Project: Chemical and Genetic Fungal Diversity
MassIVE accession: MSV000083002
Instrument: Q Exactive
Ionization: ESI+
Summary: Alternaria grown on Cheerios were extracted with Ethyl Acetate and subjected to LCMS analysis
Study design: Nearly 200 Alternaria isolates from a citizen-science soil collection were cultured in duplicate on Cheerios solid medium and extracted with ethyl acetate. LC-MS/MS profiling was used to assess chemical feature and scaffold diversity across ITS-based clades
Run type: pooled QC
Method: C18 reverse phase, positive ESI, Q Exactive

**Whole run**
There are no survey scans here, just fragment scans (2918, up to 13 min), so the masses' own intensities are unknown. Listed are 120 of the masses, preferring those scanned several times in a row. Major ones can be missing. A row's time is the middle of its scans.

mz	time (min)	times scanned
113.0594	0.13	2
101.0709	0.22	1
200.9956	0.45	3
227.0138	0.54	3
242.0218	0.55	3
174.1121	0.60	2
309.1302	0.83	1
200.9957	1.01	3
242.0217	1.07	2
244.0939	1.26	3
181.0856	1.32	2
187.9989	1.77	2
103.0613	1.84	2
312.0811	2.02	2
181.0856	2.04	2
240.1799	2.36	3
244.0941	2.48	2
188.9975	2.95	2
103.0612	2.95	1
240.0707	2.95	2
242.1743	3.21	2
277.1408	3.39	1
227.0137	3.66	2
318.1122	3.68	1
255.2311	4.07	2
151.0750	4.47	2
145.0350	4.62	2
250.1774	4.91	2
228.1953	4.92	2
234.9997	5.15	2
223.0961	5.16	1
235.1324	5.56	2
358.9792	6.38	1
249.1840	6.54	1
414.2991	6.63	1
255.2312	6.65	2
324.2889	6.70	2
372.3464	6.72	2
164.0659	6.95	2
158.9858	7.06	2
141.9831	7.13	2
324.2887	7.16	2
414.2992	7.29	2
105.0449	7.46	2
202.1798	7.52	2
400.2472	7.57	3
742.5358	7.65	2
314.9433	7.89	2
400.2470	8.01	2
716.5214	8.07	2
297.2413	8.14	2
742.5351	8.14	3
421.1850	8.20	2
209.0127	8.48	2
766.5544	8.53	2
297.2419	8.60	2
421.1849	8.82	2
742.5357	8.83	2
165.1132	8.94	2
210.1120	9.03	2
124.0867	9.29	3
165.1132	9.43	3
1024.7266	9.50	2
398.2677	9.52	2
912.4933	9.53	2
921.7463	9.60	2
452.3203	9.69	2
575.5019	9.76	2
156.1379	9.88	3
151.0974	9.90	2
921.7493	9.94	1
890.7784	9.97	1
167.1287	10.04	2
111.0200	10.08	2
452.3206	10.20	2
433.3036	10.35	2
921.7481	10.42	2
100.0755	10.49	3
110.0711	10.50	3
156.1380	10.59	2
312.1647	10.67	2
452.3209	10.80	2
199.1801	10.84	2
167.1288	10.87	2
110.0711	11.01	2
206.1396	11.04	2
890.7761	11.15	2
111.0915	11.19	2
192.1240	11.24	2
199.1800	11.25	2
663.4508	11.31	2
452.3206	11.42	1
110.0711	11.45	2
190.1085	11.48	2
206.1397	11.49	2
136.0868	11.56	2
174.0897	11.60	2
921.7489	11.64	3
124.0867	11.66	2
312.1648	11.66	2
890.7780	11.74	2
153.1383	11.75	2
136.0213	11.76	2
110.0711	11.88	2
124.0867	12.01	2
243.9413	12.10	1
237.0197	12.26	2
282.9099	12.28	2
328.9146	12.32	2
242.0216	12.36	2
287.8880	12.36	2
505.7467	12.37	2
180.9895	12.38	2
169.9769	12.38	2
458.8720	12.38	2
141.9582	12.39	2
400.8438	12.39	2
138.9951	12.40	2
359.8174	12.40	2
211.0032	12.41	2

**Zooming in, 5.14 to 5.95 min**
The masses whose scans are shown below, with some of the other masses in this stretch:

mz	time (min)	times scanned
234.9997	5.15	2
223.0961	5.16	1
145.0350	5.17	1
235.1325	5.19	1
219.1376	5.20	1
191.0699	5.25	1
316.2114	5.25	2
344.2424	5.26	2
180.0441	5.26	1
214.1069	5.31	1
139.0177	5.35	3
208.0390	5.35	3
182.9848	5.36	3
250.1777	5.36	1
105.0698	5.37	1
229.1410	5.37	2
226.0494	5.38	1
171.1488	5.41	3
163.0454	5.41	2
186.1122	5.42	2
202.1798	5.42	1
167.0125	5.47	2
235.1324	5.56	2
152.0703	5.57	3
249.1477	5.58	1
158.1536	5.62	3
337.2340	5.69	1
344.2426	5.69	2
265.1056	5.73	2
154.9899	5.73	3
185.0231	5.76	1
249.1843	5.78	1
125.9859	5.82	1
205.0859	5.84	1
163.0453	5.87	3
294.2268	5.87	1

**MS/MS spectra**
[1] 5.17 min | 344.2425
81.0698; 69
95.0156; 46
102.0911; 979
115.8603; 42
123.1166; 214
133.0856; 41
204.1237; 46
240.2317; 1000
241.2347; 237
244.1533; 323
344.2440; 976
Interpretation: Ion formula probably C18H34NO5+.
Peak formulas, by exact mass: m/z 81.0698 C6H9+; m/z 102.0911 C5H12NO+; m/z 123.1166 C9H15+; m/z 240.2317 C15H30NO+; m/z 244.1533 C12H22NO4+; m/z 344.2440 C18H34NO5+ (precursor)

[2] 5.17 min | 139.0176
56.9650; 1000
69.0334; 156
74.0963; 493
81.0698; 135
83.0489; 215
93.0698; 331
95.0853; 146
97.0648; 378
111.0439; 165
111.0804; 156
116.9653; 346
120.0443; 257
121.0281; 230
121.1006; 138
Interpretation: Probably not a sample metabolite as such: calcium adduct ion, CaC4H7N2O+. A better scan would help confirm this.

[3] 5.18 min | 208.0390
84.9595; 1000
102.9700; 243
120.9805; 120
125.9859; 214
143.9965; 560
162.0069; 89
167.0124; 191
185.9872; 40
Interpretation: Probably not a sample metabolite as such: calcium adduct ion, CaC7H10N3O2+.

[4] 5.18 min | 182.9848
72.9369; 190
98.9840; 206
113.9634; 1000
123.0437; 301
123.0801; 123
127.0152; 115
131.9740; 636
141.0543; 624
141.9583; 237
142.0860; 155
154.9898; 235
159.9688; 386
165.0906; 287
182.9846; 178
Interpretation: Probably not a sample metabolite as such: iron adduct ion, FeC5H7N2O2+.

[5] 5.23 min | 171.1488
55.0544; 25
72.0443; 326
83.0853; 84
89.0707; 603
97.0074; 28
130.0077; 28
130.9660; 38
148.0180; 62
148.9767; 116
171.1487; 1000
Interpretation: C9H19N2O+; most likely C9H18N2O as [M+H]+. No structure assigned.
Structure candidates for C9H18N2O [M+H]+, most likely first: 49% 3-Cyclohexyl-1,1-dimethylurea, CN(C)C(=O)NC1CCCCC1; 51% something else
Peak formulas, by exact mass: m/z 55.0544 C4H7+; m/z 72.0443 C3H6NO+ (loss of C6H13N); m/z 83.0853 C6H11+ (loss of C3H8N2O); m/z 89.0707 C3H9N2O+ (loss of C6H10); m/z 171.1487 C9H19N2O+ (precursor)

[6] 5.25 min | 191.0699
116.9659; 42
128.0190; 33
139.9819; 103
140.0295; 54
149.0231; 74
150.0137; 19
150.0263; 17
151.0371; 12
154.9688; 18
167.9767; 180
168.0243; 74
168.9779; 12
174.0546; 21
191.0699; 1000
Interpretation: The ion is C11H11O3+. A better scan would help confirm this.

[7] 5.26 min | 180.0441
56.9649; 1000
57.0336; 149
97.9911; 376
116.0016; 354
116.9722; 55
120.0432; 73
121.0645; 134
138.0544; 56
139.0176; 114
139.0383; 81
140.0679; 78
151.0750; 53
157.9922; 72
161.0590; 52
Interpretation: Probably not a sample metabolite as such: calcium adduct ion, CaC6H10N3O+. A better scan would help confirm this.

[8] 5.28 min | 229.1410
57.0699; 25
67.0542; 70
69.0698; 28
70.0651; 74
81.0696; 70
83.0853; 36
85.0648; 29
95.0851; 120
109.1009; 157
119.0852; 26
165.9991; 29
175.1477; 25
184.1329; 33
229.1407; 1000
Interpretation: Small ions: 70.0651 C4H8N+, 57.0699 C4H9+. No confident formula. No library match.

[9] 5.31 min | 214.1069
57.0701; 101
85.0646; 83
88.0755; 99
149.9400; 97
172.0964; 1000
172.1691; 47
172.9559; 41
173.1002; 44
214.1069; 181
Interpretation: C10H16NO4+; most likely C10H15NO4 as [M+H]+. No structure assigned.
Peak formulas, by exact mass: m/z 57.0701 C4H9+; m/z 85.0646 C5H9O+; m/z 88.0755 C4H10NO+; m/z 172.0964 C8H14NO3+ (loss of C2H2O); m/z 214.1069 C10H16NO4+ (precursor)

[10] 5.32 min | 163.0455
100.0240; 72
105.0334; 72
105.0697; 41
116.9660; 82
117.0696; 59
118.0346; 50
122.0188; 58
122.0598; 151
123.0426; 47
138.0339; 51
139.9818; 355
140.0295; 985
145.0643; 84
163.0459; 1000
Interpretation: Small ions: 117.0696 C9H9+. No confident formula. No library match.

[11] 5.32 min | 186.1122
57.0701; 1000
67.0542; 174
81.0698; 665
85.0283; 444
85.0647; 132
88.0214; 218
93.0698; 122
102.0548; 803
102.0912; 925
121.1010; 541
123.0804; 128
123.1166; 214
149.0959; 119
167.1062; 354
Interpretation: C9H16NO3+; most likely C9H15NO3 as [M+H]+. No structure assigned.
Structure candidates for C9H15NO3 [M+H]+, most likely first: 7% CC(=O)CC(=O)NC(=O)CC(C)C (in silico); 6% 2-methyl-N-(3-oxobutanoyl)butanamide, CCC(C)C(=O)NC(=O)CC(C)=O; 4% N-(3-oxobutanoyl)pentanamide, CCCCC(=O)NC(=O)CC(C)=O; 83% something else
Peak formulas, by exact mass: m/z 57.0701 C4H9+; m/z 67.0542 C5H7+; m/z 81.0698 C6H9+; m/z 85.0283 C4H5O2+; m/z 85.0647 C5H9O+; m/z 93.0698 C7H9+ (loss of C2H7NO3); m/z 102.0548 C4H8NO2+ (loss of C5H8O); m/z 102.0912 C5H12NO+ (loss of C4H4O2); m/z 123.0804 C8H11O+ (loss of CH5NO2)

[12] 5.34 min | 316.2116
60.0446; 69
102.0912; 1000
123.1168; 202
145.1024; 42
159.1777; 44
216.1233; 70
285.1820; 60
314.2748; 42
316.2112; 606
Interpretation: C16H30NO5+; most likely C16H29NO5 as [M+H]+. No structure assigned.
Structure candidates for C16H29NO5 [M+H]+, most likely first: 11% COC(=O)CCC(=O)OCCN1C(C)(C)CC(O)CC1(C)C; 3% CC1(C)CC(OC(=O)CCCC(=O)O)CC(C)(C)N1CCO (in silico); 3% COC(=O)CCC(=O)OC1CC(C)(C)N(CCO)C(C)(C)C1 (in silico); 83% something else
Peak formulas, by exact mass: m/z 60.0446 C2H6NO+; m/z 102.0912 C5H12NO+; m/z 123.1168 C9H15+; m/z 216.1233 C10H18NO4+; m/z 316.2112 C16H30NO5+ (precursor)

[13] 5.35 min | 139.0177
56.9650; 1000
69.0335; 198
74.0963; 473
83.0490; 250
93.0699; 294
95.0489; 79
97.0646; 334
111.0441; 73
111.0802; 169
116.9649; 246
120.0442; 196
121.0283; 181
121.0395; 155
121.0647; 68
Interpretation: Probably not a sample metabolite as such: calcium adduct ion, CaC4H7N2O+. A better scan would help confirm this.

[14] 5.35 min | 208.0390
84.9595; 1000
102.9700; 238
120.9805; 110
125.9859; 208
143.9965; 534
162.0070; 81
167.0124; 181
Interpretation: Probably not a sample metabolite as such: calcium adduct ion, CaC7H10N3O2+.

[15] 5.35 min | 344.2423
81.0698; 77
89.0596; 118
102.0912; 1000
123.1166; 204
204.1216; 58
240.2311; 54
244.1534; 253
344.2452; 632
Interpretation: Formula candidates: C18H34NO5+, score 0.83. The first would be C18H33NO5 as [M+H]+. Assuming C18H34NO5+: fragment formulas: 244.1534 C12H22NO4+, 240.2311 C15H30NO+, 123.1166 C9H15+, 102.0912 C5H12NO+, 81.0698 C6H9+. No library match.

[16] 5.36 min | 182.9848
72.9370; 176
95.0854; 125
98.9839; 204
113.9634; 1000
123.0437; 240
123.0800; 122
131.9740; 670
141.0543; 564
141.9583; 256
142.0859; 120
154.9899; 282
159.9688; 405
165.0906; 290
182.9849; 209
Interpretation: Probably not a sample metabolite as such: iron adduct ion, FeC5H7N2O2+.

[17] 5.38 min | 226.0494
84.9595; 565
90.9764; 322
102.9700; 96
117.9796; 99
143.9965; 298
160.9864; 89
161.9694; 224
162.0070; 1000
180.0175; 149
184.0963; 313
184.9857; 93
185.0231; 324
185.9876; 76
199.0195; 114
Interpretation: No confident formula. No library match.

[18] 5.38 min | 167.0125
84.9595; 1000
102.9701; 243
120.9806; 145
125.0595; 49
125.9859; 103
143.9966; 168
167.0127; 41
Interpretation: Likely inorganic or metal-containing ion.

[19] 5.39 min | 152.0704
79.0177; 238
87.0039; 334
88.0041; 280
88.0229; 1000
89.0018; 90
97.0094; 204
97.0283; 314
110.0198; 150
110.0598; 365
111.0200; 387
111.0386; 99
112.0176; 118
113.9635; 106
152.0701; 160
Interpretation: C8H10NO2+; most likely C8H9NO2 as [M+H]+. No structure assigned. Much of the strong signal is not assigned to this ion.

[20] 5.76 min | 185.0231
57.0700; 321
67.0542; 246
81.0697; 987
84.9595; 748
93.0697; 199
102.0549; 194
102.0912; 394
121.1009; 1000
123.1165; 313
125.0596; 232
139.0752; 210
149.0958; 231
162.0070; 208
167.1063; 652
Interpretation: No confident formula. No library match.

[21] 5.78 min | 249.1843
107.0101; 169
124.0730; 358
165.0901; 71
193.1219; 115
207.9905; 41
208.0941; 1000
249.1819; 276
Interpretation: The ion is C16H25O2+. A better scan would help confirm this. Much of the strong signal is not assigned to this ion.

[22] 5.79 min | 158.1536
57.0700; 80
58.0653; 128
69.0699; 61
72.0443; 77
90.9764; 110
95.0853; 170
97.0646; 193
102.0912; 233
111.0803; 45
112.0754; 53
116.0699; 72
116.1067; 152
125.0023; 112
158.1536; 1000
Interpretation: C9H20NO+; most likely C9H19NO as [M+H]+. No structure assigned.
Peak formulas, by exact mass: m/z 57.0700 C4H9+; m/z 58.0653 C3H8N+; m/z 69.0699 C5H9+ (loss of C4H11NO); m/z 72.0443 C3H6NO+ (loss of C6H14); m/z 95.0853 C7H11+; m/z 102.0912 C5H12NO+ (loss of C4H8); m/z 116.1067 C6H14NO+ (loss of C3H6); m/z 158.1536 C9H20NO+ (precursor)

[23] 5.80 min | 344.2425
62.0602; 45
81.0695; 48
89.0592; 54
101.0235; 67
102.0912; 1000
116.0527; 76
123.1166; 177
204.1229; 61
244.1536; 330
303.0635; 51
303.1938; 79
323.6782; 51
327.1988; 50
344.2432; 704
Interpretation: C18H34NO5+; most likely C18H33NO5 as [M+H]+. No structure assigned. Likely class: Fatty Acyls. A better scan would help confirm this.
Structure candidates for C18H33NO5 [M+H]+, most likely first: 6% CCCOC(=O)CCC(=O)OC1CC(C)(C)N(CCO)C(C)(C)C1 (in silico); 4% CC(C)OC(=O)CCC(=O)OC1CC(C)(C)N(CCO)C(C)(C)C1 (in silico); 90% something else
Peak formulas, by exact mass: m/z 62.0602 C2H8NO+; m/z 81.0695 C6H9+; m/z 101.0235 C4H5O3+; m/z 102.0912 C5H12NO+; m/z 123.1166 C9H15+; m/z 204.1229 C9H18NO4+; m/z 244.1536 C12H22NO4+; m/z 344.2432 C18H34NO5+ (precursor)

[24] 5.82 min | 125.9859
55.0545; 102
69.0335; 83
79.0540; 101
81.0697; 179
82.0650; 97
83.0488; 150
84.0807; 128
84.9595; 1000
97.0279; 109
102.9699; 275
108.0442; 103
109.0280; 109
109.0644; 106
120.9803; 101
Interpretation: Probably not a sample metabolite as such: calcium adduct ion, CaC3H4NO2+.

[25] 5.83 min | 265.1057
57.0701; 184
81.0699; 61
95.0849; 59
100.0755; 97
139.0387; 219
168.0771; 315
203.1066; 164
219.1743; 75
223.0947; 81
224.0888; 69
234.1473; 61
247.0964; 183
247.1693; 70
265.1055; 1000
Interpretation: Ion formula probably C14H17O5+.
Peak formulas, by exact mass: m/z 57.0701 C4H9+; m/z 81.0699 C6H9+; m/z 95.0849 C7H11+; m/z 139.0387 C7H7O3+; m/z 168.0771 C9H12O3+•; m/z 203.1066 C13H15O2+ (loss of CH2O3); m/z 247.0964 C14H15O4+ (loss of H2O); m/z 265.1055 C14H17O5+ (precursor)

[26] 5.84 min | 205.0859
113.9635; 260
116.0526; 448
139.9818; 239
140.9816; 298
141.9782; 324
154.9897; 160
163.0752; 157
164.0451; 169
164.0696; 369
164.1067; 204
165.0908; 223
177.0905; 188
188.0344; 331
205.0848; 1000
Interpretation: Ion formula probably C12H13O3+.

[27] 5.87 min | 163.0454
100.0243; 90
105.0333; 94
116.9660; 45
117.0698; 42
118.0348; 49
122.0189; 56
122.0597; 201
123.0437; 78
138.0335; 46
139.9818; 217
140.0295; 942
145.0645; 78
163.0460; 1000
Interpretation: No confident formula. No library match.

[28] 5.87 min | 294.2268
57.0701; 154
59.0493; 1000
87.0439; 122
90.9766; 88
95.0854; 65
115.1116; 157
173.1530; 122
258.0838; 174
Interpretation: C14H32NO5+; most likely C14H28O5 as [M+NH4]+. No structure assigned.
Peak formulas, by exact mass: m/z 57.0701 C4H9+; m/z 59.0493 C3H7O+; m/z 87.0439 C4H7O2+; m/z 95.0854 C7H11+; m/z 115.1116 C7H15O+; m/z 173.1530 C10H21O2+

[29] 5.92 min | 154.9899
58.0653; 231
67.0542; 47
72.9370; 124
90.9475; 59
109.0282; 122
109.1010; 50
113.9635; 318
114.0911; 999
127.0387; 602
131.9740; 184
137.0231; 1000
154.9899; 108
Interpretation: Probably not a sample metabolite as such: iron adduct ion, FeC4H7N2O+. A better scan would help confirm this.

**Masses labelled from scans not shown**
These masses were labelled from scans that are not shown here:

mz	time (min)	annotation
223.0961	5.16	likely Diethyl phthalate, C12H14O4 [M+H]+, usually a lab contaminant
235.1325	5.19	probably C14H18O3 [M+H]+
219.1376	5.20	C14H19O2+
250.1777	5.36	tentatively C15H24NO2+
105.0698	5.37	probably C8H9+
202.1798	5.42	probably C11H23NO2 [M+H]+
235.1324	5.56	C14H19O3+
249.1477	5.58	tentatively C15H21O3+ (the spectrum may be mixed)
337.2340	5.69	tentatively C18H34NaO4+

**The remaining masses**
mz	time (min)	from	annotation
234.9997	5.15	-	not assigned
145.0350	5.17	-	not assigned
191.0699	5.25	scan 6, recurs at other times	probably C11H11O3+ (perhaps background, or a peak's tail)
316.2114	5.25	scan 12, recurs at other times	probably C16H29NO5 [M+H]+ (perhaps background, or a peak's tail)
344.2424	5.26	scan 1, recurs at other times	tentatively C18H34NO5+ (perhaps background, or a peak's tail)
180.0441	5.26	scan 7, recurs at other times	probably a calcium adduct ion (perhaps background, or a peak's tail)
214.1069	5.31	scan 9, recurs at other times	probably C10H15NO4 [M+H]+ (perhaps background, or a peak's tail)
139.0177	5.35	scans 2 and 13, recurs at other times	probably a calcium adduct ion (perhaps background, or a peak's tail)
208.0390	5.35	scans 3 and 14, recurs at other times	probably a calcium adduct ion (perhaps background, or a peak's tail)
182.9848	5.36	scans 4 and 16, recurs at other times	probably an iron adduct ion (perhaps background, or a peak's tail)
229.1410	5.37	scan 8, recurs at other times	not assigned (perhaps background, or a peak's tail)
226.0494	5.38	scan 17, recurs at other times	not assigned (perhaps background, or a peak's tail)
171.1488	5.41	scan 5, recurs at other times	probably C9H18N2O [M+H]+ (perhaps background, or a peak's tail)
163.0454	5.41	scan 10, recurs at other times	not assigned (perhaps background, or a peak's tail)
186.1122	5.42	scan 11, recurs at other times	probably C9H15NO3 [M+H]+ (perhaps background, or a peak's tail)
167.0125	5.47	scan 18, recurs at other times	probably an inorganic or metal-containing ion (perhaps background, or a peak's tail)
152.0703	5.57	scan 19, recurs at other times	probably C8H9NO2 [M+H]+ (the spectrum may be mixed) (perhaps background, or a peak's tail)
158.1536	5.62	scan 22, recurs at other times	probably C9H19NO [M+H]+ (perhaps background, or a peak's tail)
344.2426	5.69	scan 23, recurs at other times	probably C18H33NO5 [M+H]+ (perhaps background, or a peak's tail)
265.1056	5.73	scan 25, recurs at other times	tentatively C14H17O5+ (perhaps background, or a peak's tail)
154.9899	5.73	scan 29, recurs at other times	probably an iron adduct ion (perhaps background, or a peak's tail)
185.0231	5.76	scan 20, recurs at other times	not assigned (perhaps background, or a peak's tail)
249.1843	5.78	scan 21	probably C16H25O2+ (the spectrum may be mixed)
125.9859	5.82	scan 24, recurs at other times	probably a calcium adduct ion (perhaps background, or a peak's tail)
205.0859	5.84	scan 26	tentatively C12H13O3+
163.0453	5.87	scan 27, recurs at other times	not assigned (perhaps background, or a peak's tail)
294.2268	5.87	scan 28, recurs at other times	probably C14H28O5 [M+NH4]+ (perhaps background, or a peak's tail)